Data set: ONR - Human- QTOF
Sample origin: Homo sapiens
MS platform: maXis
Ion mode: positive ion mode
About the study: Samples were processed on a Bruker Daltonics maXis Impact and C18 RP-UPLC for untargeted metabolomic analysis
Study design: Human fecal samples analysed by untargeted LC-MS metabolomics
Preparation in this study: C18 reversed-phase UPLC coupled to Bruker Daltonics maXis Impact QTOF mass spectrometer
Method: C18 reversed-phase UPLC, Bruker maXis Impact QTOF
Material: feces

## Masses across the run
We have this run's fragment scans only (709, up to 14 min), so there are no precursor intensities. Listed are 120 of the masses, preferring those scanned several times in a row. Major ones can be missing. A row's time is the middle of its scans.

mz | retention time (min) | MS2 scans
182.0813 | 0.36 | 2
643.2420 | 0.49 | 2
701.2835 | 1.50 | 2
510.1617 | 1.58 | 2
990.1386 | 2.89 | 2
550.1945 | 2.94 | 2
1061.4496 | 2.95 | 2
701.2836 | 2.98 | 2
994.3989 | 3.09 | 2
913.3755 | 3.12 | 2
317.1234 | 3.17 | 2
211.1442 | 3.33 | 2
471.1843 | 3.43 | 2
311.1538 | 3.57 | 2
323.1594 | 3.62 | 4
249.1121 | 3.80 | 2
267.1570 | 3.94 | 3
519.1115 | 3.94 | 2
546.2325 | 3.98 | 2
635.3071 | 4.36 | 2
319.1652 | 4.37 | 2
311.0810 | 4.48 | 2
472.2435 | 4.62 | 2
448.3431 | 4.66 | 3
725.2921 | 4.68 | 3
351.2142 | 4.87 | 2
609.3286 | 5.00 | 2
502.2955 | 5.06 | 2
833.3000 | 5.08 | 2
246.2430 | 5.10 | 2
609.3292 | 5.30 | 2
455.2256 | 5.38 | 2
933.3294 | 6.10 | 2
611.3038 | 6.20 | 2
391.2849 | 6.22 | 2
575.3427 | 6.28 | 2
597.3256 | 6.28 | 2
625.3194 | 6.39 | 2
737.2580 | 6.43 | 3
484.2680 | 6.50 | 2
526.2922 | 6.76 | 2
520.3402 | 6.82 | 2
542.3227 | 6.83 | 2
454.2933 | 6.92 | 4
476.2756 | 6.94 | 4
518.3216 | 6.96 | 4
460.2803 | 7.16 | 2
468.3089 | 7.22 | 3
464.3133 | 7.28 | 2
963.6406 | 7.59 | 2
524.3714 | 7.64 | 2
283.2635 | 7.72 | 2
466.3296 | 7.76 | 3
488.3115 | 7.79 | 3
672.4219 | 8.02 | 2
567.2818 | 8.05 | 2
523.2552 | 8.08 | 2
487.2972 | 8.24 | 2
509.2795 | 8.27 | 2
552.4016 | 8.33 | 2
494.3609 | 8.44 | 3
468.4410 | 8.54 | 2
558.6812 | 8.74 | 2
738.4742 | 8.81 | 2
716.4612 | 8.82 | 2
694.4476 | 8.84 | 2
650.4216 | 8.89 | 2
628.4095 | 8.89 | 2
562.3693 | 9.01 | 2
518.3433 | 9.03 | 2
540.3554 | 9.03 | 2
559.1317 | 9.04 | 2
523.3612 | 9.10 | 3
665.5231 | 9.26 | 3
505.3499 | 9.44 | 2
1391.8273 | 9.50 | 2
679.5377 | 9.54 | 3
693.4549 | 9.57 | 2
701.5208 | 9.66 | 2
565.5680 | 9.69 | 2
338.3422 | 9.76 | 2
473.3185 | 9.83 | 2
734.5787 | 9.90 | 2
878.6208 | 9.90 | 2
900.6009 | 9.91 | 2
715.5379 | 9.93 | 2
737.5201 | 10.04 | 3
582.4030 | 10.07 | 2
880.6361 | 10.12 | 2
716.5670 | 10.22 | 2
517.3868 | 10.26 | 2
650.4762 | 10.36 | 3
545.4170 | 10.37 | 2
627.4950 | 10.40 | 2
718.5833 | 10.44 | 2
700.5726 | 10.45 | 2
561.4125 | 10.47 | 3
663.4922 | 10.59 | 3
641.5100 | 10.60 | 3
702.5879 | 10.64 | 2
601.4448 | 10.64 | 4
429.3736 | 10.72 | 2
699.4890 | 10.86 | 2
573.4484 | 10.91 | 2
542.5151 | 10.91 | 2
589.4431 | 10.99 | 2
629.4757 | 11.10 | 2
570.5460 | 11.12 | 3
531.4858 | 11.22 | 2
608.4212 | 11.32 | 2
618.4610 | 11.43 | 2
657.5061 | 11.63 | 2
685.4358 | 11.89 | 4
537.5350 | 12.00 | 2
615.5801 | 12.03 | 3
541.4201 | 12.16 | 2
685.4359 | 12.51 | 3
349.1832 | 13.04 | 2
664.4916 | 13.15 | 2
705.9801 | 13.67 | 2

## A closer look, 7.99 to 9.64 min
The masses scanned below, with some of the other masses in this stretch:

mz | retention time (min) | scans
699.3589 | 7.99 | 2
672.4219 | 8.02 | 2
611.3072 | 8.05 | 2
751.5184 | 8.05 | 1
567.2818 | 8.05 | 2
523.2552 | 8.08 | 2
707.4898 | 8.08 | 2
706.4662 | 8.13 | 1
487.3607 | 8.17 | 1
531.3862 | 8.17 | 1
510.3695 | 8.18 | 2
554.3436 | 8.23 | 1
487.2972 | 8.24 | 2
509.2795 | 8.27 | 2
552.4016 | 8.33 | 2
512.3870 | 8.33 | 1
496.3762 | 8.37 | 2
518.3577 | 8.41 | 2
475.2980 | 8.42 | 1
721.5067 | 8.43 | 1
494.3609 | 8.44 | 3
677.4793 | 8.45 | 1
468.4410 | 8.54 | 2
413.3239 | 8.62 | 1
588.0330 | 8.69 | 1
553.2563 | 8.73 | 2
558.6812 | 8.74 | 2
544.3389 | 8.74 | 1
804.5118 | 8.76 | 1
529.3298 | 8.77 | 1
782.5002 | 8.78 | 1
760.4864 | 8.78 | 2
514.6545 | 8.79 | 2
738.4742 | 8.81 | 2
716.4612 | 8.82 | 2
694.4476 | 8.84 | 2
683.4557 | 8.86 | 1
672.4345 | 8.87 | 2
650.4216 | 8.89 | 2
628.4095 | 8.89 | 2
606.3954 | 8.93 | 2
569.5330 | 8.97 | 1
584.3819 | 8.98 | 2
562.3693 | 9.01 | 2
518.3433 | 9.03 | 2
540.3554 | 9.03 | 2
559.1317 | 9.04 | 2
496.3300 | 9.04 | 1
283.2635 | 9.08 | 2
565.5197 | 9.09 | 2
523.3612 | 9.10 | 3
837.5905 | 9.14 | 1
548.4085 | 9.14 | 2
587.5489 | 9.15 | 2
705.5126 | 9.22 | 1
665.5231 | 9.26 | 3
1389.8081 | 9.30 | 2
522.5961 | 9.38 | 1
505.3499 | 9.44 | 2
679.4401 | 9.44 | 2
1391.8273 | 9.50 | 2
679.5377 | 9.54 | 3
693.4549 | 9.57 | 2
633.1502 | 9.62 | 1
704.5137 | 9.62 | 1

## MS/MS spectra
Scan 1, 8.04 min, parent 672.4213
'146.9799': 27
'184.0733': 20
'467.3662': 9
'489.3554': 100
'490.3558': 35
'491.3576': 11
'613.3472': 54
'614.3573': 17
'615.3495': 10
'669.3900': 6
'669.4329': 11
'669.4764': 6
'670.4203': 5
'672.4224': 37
[M+Na]+ of PC 25:1;O, C33H64NO9P.
Annotated peaks: 613.3472: C30H55NaO9P+; 489.3554: C28H50NaO5+; 467.3662: C28H52O3P+; 146.9799: C3HNO6+•

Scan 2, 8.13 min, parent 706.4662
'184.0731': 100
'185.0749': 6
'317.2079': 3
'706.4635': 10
Ion formula C36H69NO10P+; adduct and structure open. Likely class: Glycerophospholipids.
Annotated peaks: 706.4635: precursor; 184.0731: C5H15NO4P+

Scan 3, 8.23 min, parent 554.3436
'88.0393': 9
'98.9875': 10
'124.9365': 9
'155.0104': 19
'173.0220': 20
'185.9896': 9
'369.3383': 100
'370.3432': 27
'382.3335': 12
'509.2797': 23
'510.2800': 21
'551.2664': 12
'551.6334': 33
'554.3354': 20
Best ion formula, uncertain: C26H53NO9P+.

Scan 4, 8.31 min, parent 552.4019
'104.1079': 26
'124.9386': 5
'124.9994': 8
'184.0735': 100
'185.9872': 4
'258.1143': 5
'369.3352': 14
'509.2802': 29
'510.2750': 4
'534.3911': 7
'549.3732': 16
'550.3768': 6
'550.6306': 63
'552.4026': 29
[M+H]+ of LPC 20:0, C28H58NO7P (rule-based lipid annotation).
Annotated peaks: 552.4026: precursor; 534.3911: C28H57NO6P+; 369.3352: C23H45O3+; 184.0735: C5H15NO4P+; 124.9994: C2H6O4P+; 104.1079: C5H14NO+

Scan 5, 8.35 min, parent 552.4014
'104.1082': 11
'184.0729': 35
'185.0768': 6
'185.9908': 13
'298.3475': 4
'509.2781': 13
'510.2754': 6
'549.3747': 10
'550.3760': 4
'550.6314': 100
lysophosphatidylcholine; LPC 20:0; C28H58NO7P; [M+H]+.
Annotated peaks: 184.0729: C5H15NO4P+

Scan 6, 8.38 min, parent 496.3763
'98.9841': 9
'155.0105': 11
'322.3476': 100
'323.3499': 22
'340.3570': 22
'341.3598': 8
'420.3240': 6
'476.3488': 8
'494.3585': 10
C25H55NO6P+; most likely C25H54NO6P as [M+H]+. No structure assigned. Likely class: Glycerophospholipids.
Annotated peaks: 420.3240: C22H47NO4P+; 340.3570: C22H46NO+; 322.3476: C22H44N+; 155.0105: C3H8O5P+; 98.9841: H4O4P+

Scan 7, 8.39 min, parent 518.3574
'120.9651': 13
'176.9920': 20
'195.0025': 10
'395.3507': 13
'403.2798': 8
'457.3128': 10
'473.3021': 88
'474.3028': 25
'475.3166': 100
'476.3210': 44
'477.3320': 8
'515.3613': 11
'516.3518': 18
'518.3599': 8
Elutes with scan 6, and the two masses fit one molecule, C25H54NO6P, as [M+H]+ there and [M+Na]+ here. The ion is then C25H54NNaO6P+.
Annotated peaks: 518.3599: precursor; 477.3320: C23H51NaO6P+; 475.3166: C23H49NaO6P+; 473.3021: C23H47NaO6P+; 395.3507: C23H48NaO3+; 195.0025: C3H9NaO6P+; 176.9920: C3H7NaO5P+

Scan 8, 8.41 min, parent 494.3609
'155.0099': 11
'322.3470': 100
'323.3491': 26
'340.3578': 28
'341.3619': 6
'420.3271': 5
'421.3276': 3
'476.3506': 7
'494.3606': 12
[M+H]+ of LPE O-20:1, C25H52NO6P; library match, given at the level the spectrum supports. The chain is known only by its carbons and double bonds. Class: ether lysophosphatidylethanolamine.
Annotated peaks: 494.3606: precursor; 476.3506: C25H51NO5P+; 340.3578: C22H46NO+; 322.3470: C22H44N+; 155.0099: C3H8O5P+

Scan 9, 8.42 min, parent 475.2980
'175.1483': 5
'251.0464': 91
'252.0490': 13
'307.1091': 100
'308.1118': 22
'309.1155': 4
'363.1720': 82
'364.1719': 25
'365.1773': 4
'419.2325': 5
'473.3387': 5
C28H44O4P+; most likely C28H43O4P as [M+H]+. No structure assigned. Likely class: Organic phosphoric acids and derivatives.
Annotated peaks: 363.1720: C20H28O4P+; 307.1091: C16H20O4P+; 251.0464: C12H12O4P+; 175.1483: C13H19+

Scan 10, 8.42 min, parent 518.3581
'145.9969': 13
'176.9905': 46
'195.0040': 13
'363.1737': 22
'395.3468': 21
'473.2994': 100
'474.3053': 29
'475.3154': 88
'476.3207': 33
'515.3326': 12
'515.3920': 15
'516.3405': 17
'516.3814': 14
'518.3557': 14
Comes out with scan 6, and the two masses fit one molecule, C25H54NO6P, as [M+H]+ there and [M+Na]+ here. So this ion is probably C25H54NNaO6P+.

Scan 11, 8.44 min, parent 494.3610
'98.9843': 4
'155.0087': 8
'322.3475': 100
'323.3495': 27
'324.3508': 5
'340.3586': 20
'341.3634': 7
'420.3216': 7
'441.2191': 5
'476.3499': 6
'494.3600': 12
Lipid LPE O-20:1 (C25H52NO6P, [M+H]+), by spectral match. Belongs to ether lysophosphatidylethanolamine.
Annotated peaks: 494.3600: precursor; 476.3499: C25H51NO5P+; 340.3586: C22H46NO+; 322.3475: C22H44N+

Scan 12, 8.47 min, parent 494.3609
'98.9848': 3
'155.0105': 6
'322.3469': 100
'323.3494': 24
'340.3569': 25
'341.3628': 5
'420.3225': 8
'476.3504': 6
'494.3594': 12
C25H52NO6P, seen as [M+H]+: LPE O-20:1. Compound class: ether lysophosphatidylethanolamine.
Annotated peaks: 494.3594: precursor; 476.3504: C25H51NO5P+; 420.3225: C22H47NO4P+; 340.3569: C22H46NO+; 322.3469: C22H44N+; 155.0105: C3H8O5P+

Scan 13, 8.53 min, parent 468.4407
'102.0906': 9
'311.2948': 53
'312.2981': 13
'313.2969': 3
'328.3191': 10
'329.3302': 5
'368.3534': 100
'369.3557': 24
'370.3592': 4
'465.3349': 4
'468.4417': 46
[M+H]+ of C29H57NO3; a weak lead is CCCCCCCCCCCCCCCCCC(=O)OCCN1C(C)(C)CC(O)CC1(C)C or something close to it. Likely class: Fatty Acyls.
Annotated peaks: 468.4417: precursor; 368.3534: C23H46NO2+; 311.2948: C20H39O2+; 102.0906: C5H12NO+

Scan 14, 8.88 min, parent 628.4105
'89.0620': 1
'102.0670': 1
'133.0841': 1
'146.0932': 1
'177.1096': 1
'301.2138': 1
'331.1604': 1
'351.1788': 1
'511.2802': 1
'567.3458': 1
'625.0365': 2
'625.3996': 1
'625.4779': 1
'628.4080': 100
Best ion formula, uncertain: C30H62NO10S+. A better scan would help confirm this.

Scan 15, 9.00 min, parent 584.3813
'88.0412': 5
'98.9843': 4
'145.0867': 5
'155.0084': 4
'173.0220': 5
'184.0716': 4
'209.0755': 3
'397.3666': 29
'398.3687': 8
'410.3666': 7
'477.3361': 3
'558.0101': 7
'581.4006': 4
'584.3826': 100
Formula: undetermined. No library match.

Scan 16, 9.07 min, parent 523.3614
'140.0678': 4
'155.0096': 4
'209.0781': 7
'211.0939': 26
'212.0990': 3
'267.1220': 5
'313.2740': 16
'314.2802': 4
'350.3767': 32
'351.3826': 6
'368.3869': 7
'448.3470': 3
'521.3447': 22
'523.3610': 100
Best ion formula, uncertain: C28H52NaO7+. A better scan would help confirm this.

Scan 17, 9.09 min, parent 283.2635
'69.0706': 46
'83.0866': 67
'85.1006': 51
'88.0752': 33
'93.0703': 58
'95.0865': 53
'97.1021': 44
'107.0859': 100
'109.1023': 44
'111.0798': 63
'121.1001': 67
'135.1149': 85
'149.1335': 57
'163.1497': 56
C18H35O2+; most likely C18H34O2 as [M+H]+. No structure assigned. A better scan would help confirm this.
Annotated peaks: 149.1335: C11H17+; 111.0798: C7H11O+; 107.0859: C8H11+; 97.1021: C7H13+; 95.0865: C7H11+; 93.0703: C7H9+; 85.1006: C6H13+; 83.0866: C6H11+; 69.0706: C5H9+

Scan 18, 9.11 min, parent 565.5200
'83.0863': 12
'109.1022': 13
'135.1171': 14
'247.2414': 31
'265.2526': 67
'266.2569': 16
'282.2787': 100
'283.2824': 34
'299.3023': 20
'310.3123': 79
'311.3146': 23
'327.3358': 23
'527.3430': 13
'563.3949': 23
Best ion formula, uncertain: C36H69O4+. Some main peaks are unassigned, so the spectrum may be mixed.

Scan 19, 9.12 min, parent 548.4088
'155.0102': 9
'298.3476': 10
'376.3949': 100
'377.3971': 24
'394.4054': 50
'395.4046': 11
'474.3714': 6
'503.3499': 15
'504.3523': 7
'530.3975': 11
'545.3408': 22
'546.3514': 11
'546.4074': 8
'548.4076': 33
Probably LPE O-24:2, C29H58NO6P, as [M+H]+.
Annotated peaks: 548.4076: precursor; 530.3975: C29H57NO5P+; 503.3499: C27H52O6P+; 474.3714: C26H53NO4P+; 394.4054: C26H52NO+; 376.3949: C26H50N+; 298.3476: C20H44N+; 155.0102: C3H8O5P+

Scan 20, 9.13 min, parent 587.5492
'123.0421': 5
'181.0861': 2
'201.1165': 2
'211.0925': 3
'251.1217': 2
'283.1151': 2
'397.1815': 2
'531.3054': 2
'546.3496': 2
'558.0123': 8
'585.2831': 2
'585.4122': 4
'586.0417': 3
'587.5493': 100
Ion formula C36H72N2NaO2+; adduct and structure open. This ion alone may not settle the call.

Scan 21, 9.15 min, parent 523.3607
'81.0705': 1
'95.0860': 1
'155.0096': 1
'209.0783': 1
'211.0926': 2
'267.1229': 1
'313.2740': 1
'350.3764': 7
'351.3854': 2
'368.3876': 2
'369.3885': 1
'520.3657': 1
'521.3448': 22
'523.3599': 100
Best ion formula, uncertain: C28H52NaO7+. A better scan would help confirm this.

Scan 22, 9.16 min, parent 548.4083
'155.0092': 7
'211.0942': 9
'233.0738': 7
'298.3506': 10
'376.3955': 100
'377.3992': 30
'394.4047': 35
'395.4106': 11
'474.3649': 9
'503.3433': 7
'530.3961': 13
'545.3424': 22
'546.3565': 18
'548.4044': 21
Probably LPE O-24:2, C29H58NO6P, as [M+H]+.
Annotated peaks: 548.4044: precursor; 530.3961: C29H57NO5P+; 394.4047: C26H52NO+; 376.3955: C26H50N+

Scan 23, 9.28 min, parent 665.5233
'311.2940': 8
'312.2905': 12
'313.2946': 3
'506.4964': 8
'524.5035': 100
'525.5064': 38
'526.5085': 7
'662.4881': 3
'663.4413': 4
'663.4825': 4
C35H74N2O7P+; most likely C35H73N2O7P as [M+H]+. No structure assigned. Likely class: Organic phosphoric acids and derivatives.
Annotated peaks: 524.5035: C33H66NO3+; 312.2905: C19H38NO2+; 311.2940: C20H39O2+

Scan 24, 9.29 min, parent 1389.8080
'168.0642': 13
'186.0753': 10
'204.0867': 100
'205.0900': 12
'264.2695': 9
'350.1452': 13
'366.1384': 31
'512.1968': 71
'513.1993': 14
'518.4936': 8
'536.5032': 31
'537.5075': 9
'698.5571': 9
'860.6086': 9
[M+H]+ of C66H120N2O28; a weak lead is Fuc-GA1 t18:0/16:1, CCCCCCC=CCCCCCCCC(=O)NC(COC1OC(CO)C(OC2OC(CO)C(OC3OC(CO)C(O)C(OC4OC(CO)C(O)C(O)C4OC4OC(C)C(O)C(O)C4O)C3NC(C)=O)C(O)C2O)C(O)C1O)C(O)C(O)CCCCCCCCCCCCCC or something close to it. Likely class: Sphingolipids.
Annotated peaks: 518.4936: C34H64NO2+; 512.1968: C20H34NO14+; 366.1384: C14H24NO10+; 350.1452: C14H24NO9+; 264.2695: C18H34N+; 204.0867: C8H14NO5+; 186.0753: C8H12NO4+
Chance of each structure for C66H120N2O28 [M+H]+: Fuc-GA1 t18:0/16:1, CCCCCCC=CCCCCCCCC(=O)NC(COC1OC(CO)C(OC2OC(CO)C(OC3OC(CO)C(O)C(OC4OC(CO)C(O)C(O)C4OC4OC(C)C(O)C(O)C4O)C3NC(C)=O)C(O)C2O)C(O)C1O)C(O)C(O)CCCCCCCCCCCCCC (15%); none of these (85%)

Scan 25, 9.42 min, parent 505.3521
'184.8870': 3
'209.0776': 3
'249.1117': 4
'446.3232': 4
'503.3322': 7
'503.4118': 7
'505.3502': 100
Best ion formula, uncertain: C30H49O6+. A better scan would help confirm this.

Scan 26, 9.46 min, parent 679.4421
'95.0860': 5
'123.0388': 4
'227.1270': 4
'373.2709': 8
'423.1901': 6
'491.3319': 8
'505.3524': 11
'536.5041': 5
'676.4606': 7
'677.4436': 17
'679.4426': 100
Ion formula C36H64NaO10+; adduct and structure open. A better scan would help confirm this.

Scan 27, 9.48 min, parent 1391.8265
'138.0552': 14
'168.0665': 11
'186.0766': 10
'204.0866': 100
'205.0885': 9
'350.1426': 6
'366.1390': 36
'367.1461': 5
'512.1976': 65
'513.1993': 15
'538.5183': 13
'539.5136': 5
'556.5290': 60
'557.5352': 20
[M+H]+ of C66H122N2O28; a weak lead is Fuc-GA1 t18:0/16:0, CCCCCCCCCCCCCCCC(=O)NC(COC1OC(CO)C(OC2OC(CO)C(OC3OC(CO)C(O)C(OC4OC(CO)C(O)C(O)C4OC4OC(C)C(O)C(O)C4O)C3NC(C)=O)C(O)C2O)C(O)C1O)C(O)C(O)CCCCCCCCCCCCCC or something close to it. Likely class: Sphingolipids.
Annotated peaks: 512.1976: C20H34NO14+; 366.1390: C14H24NO10+; 204.0866: C8H14NO5+; 186.0766: C8H12NO4+; 168.0665: C8H10NO3+; 138.0552: C7H8NO2+
Chance of each structure for C66H122N2O28 [M+H]+: Fuc-GA1 t18:0/16:0, CCCCCCCCCCCCCCCC(=O)NC(COC1OC(CO)C(OC2OC(CO)C(OC3OC(CO)C(O)C(OC4OC(CO)C(O)C(O)C4OC4OC(C)C(O)C(O)C4O)C3NC(C)=O)C(O)C2O)C(O)C1O)C(O)C(O)CCCCCCCCCCCCCC (18%); none of these (82%)

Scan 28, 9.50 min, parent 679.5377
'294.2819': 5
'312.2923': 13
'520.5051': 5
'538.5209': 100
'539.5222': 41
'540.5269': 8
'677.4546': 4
C36H76N2O7P+; most likely C36H75N2O7P as [M+H]+. No structure assigned. Likely class: Organic phosphoric acids and derivatives.
Annotated peaks: 538.5209: C34H68NO3+

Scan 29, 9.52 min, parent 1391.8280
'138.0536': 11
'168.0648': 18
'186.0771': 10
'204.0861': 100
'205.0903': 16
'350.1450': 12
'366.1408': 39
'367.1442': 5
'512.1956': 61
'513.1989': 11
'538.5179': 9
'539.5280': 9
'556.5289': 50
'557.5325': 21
[M+H]+ of C66H122N2O28; a weak lead is Fuc-GA1 t18:0/16:0, CCCCCCCCCCCCCCCC(=O)NC(COC1OC(CO)C(OC2OC(CO)C(OC3OC(CO)C(O)C(OC4OC(CO)C(O)C(O)C4OC4OC(C)C(O)C(O)C4O)C3NC(C)=O)C(O)C2O)C(O)C1O)C(O)C(O)CCCCCCCCCCCCCC or something close to it. Likely class: Sphingolipids.
Annotated peaks: 350.1450: C14H24NO9+; 204.0861: C8H14NO5+; 186.0771: C8H12NO4+; 168.0648: C8H10NO3+
Chance of each structure for C66H122N2O28 [M+H]+: Fuc-GA1 t18:0/16:0, CCCCCCCCCCCCCCCC(=O)NC(COC1OC(CO)C(OC2OC(CO)C(OC3OC(CO)C(O)C(OC4OC(CO)C(O)C(O)C4OC4OC(C)C(O)C(O)C4O)C3NC(C)=O)C(O)C2O)C(O)C1O)C(O)C(O)CCCCCCCCCCCCCC (18%); none of these (82%)

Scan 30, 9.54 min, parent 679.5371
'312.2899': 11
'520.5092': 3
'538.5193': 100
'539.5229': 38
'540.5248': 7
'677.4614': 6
C36H76N2O7P+; most likely C36H75N2O7P as [M+H]+. No structure assigned. Likely class: Organic phosphoric acids and derivatives.
Annotated peaks: 538.5193: C34H68NO3+; 312.2899: C19H38NO2+

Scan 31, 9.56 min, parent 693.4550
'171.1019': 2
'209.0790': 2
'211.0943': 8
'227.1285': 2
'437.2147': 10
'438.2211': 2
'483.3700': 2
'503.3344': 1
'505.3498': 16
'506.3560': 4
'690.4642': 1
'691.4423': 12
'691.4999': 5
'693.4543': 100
Best ion formula, uncertain: C37H66NaO10+.
Annotated peaks: 693.4543: precursor; 505.3498: C28H50NaO6+; 503.3344: C28H48NaO6+; 483.3700: C28H51O6+; 437.2147: C21H34NaO8+; 227.1285: C12H19O4+; 211.0943: C9H16NaO4+; 209.0790: C9H14NaO4+; 171.1019: C9H15O3+

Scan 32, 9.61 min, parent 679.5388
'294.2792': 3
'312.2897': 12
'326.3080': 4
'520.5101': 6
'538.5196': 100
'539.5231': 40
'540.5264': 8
C36H76N2O7P+; most likely C36H75N2O7P as [M+H]+. No structure assigned. Likely class: Organic phosphoric acids and derivatives.
Annotated peaks: 538.5196: C34H68NO3+; 520.5101: C34H66NO2+; 312.2897: C19H38NO2+

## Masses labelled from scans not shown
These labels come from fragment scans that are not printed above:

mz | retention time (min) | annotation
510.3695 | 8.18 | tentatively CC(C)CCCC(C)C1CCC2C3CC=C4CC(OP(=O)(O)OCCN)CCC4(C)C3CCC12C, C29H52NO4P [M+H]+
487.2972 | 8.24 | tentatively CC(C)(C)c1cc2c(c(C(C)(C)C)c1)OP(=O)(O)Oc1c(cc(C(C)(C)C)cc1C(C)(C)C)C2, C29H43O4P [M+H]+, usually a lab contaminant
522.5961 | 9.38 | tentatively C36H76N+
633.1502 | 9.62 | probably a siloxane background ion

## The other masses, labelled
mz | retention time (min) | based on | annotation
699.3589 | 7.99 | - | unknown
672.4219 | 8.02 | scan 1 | PC 25:1;O, C33H64NO9P [M+Na]+
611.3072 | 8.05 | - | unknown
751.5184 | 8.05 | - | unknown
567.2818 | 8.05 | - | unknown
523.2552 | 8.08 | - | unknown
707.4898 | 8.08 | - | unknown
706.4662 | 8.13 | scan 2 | C36H69NO10P+
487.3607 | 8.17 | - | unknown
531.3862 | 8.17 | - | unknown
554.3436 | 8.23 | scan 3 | tentatively C26H53NO9P+
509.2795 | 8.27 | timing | probably [M+Na]+ of the molecule that gives 487.2972 (C29H43O4P), usually a lab contaminant
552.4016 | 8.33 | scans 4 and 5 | LPC 20:0, C28H58NO7P [M+H]+
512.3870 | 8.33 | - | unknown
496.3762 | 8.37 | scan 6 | probably C25H54NO6P [M+H]+
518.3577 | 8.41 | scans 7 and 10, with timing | probably [M+Na]+ of the molecule that gives 496.3762 (C25H54NO6P)
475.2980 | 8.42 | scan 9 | probably C28H43O4P [M+H]+
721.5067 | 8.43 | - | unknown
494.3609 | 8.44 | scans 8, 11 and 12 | putatively LPE O-20:1, C25H52NO6P [M+H]+
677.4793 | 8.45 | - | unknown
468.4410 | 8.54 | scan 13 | tentatively CCCCCCCCCCCCCCCCCC(=O)OCCN1C(C)(C)CC(O)CC1(C)C or an isomer, C29H57NO3 [M+H]+, usually a lab contaminant
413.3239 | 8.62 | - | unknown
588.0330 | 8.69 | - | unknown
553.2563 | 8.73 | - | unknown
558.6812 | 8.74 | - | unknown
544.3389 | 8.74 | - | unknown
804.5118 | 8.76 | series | likely a PEG-type polymer or detergent, in a series with steps of C2H4O
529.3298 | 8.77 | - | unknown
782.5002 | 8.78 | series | likely a PEG-type polymer or detergent, in a series with steps of C2H4O
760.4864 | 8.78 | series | likely a PEG-type polymer or detergent, in a series with steps of C2H4O
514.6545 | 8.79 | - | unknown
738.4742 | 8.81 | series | likely a PEG-type polymer or detergent, in a series with steps of C2H4O
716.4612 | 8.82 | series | likely a PEG-type polymer or detergent, in a series with steps of C2H4O
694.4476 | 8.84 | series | likely a PEG-type polymer or detergent, in a series with steps of C2H4O
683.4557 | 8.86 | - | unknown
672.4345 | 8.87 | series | likely a PEG-type polymer or detergent, in a series with steps of C2H4O
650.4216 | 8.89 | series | likely a PEG-type polymer or detergent, in a series with steps of C2H4O
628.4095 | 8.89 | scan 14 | tentatively C30H62NO10S+, in a PEG-type series, so probably a contaminant
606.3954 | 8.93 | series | likely a PEG-type polymer or detergent, in a series with steps of C2H4O
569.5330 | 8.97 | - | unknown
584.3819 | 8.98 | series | likely a PEG-type polymer or detergent, in a series with steps of C2H4O
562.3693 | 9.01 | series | likely a PEG-type polymer or detergent, in a series with steps of C2H4O
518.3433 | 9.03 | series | likely a PEG-type polymer or detergent, in a series with steps of C2H4O
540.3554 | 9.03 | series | likely a PEG-type polymer or detergent, in a series with steps of C2H4O
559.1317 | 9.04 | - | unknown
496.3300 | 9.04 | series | likely a PEG-type polymer or detergent, in a series with steps of C2H4O
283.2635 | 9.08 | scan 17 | probably C18H34O2 [M+H]+
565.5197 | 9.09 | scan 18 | tentatively C36H69O4+ (the spectrum may be mixed)
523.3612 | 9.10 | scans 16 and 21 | tentatively C28H52NaO7+
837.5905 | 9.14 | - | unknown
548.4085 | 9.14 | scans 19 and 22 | likely LPE O-24:2, C29H58NO6P [M+H]+
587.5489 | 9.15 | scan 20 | probably C36H72N2NaO2+
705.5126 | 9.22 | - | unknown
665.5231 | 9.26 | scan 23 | probably C35H73N2O7P [M+H]+
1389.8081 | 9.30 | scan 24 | tentatively Fuc-GA1 t18:0/16:1 or an isomer, C66H120N2O28 [M+H]+
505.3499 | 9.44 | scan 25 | tentatively C30H49O6+
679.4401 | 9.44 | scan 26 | probably C36H64NaO10+
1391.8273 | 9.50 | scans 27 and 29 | tentatively Fuc-GA1 t18:0/16:0 or an isomer, C66H122N2O28 [M+H]+
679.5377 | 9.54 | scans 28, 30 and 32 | probably C36H75N2O7P [M+H]+
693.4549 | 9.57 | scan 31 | tentatively C37H66NaO10+
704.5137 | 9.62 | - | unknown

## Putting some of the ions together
- At 8.24 min, 2 masses probably come from one molecule, tentatively CC(C)(C)c1cc2c(c(C(C)(C)C)c1)OP(=O)(O)Oc1c(cc(C(C)(C)C)cc1C(C)(C)C)C2 (C29H43O4P), usually a lab contaminant: 487.2972 [M+H]+ and 509.2795 [M+Na]+.
- At 8.37 min, 2 masses probably come from one molecule, C25H54NO6P: 496.3762 [M+H]+ and 518.3577 [M+Na]+.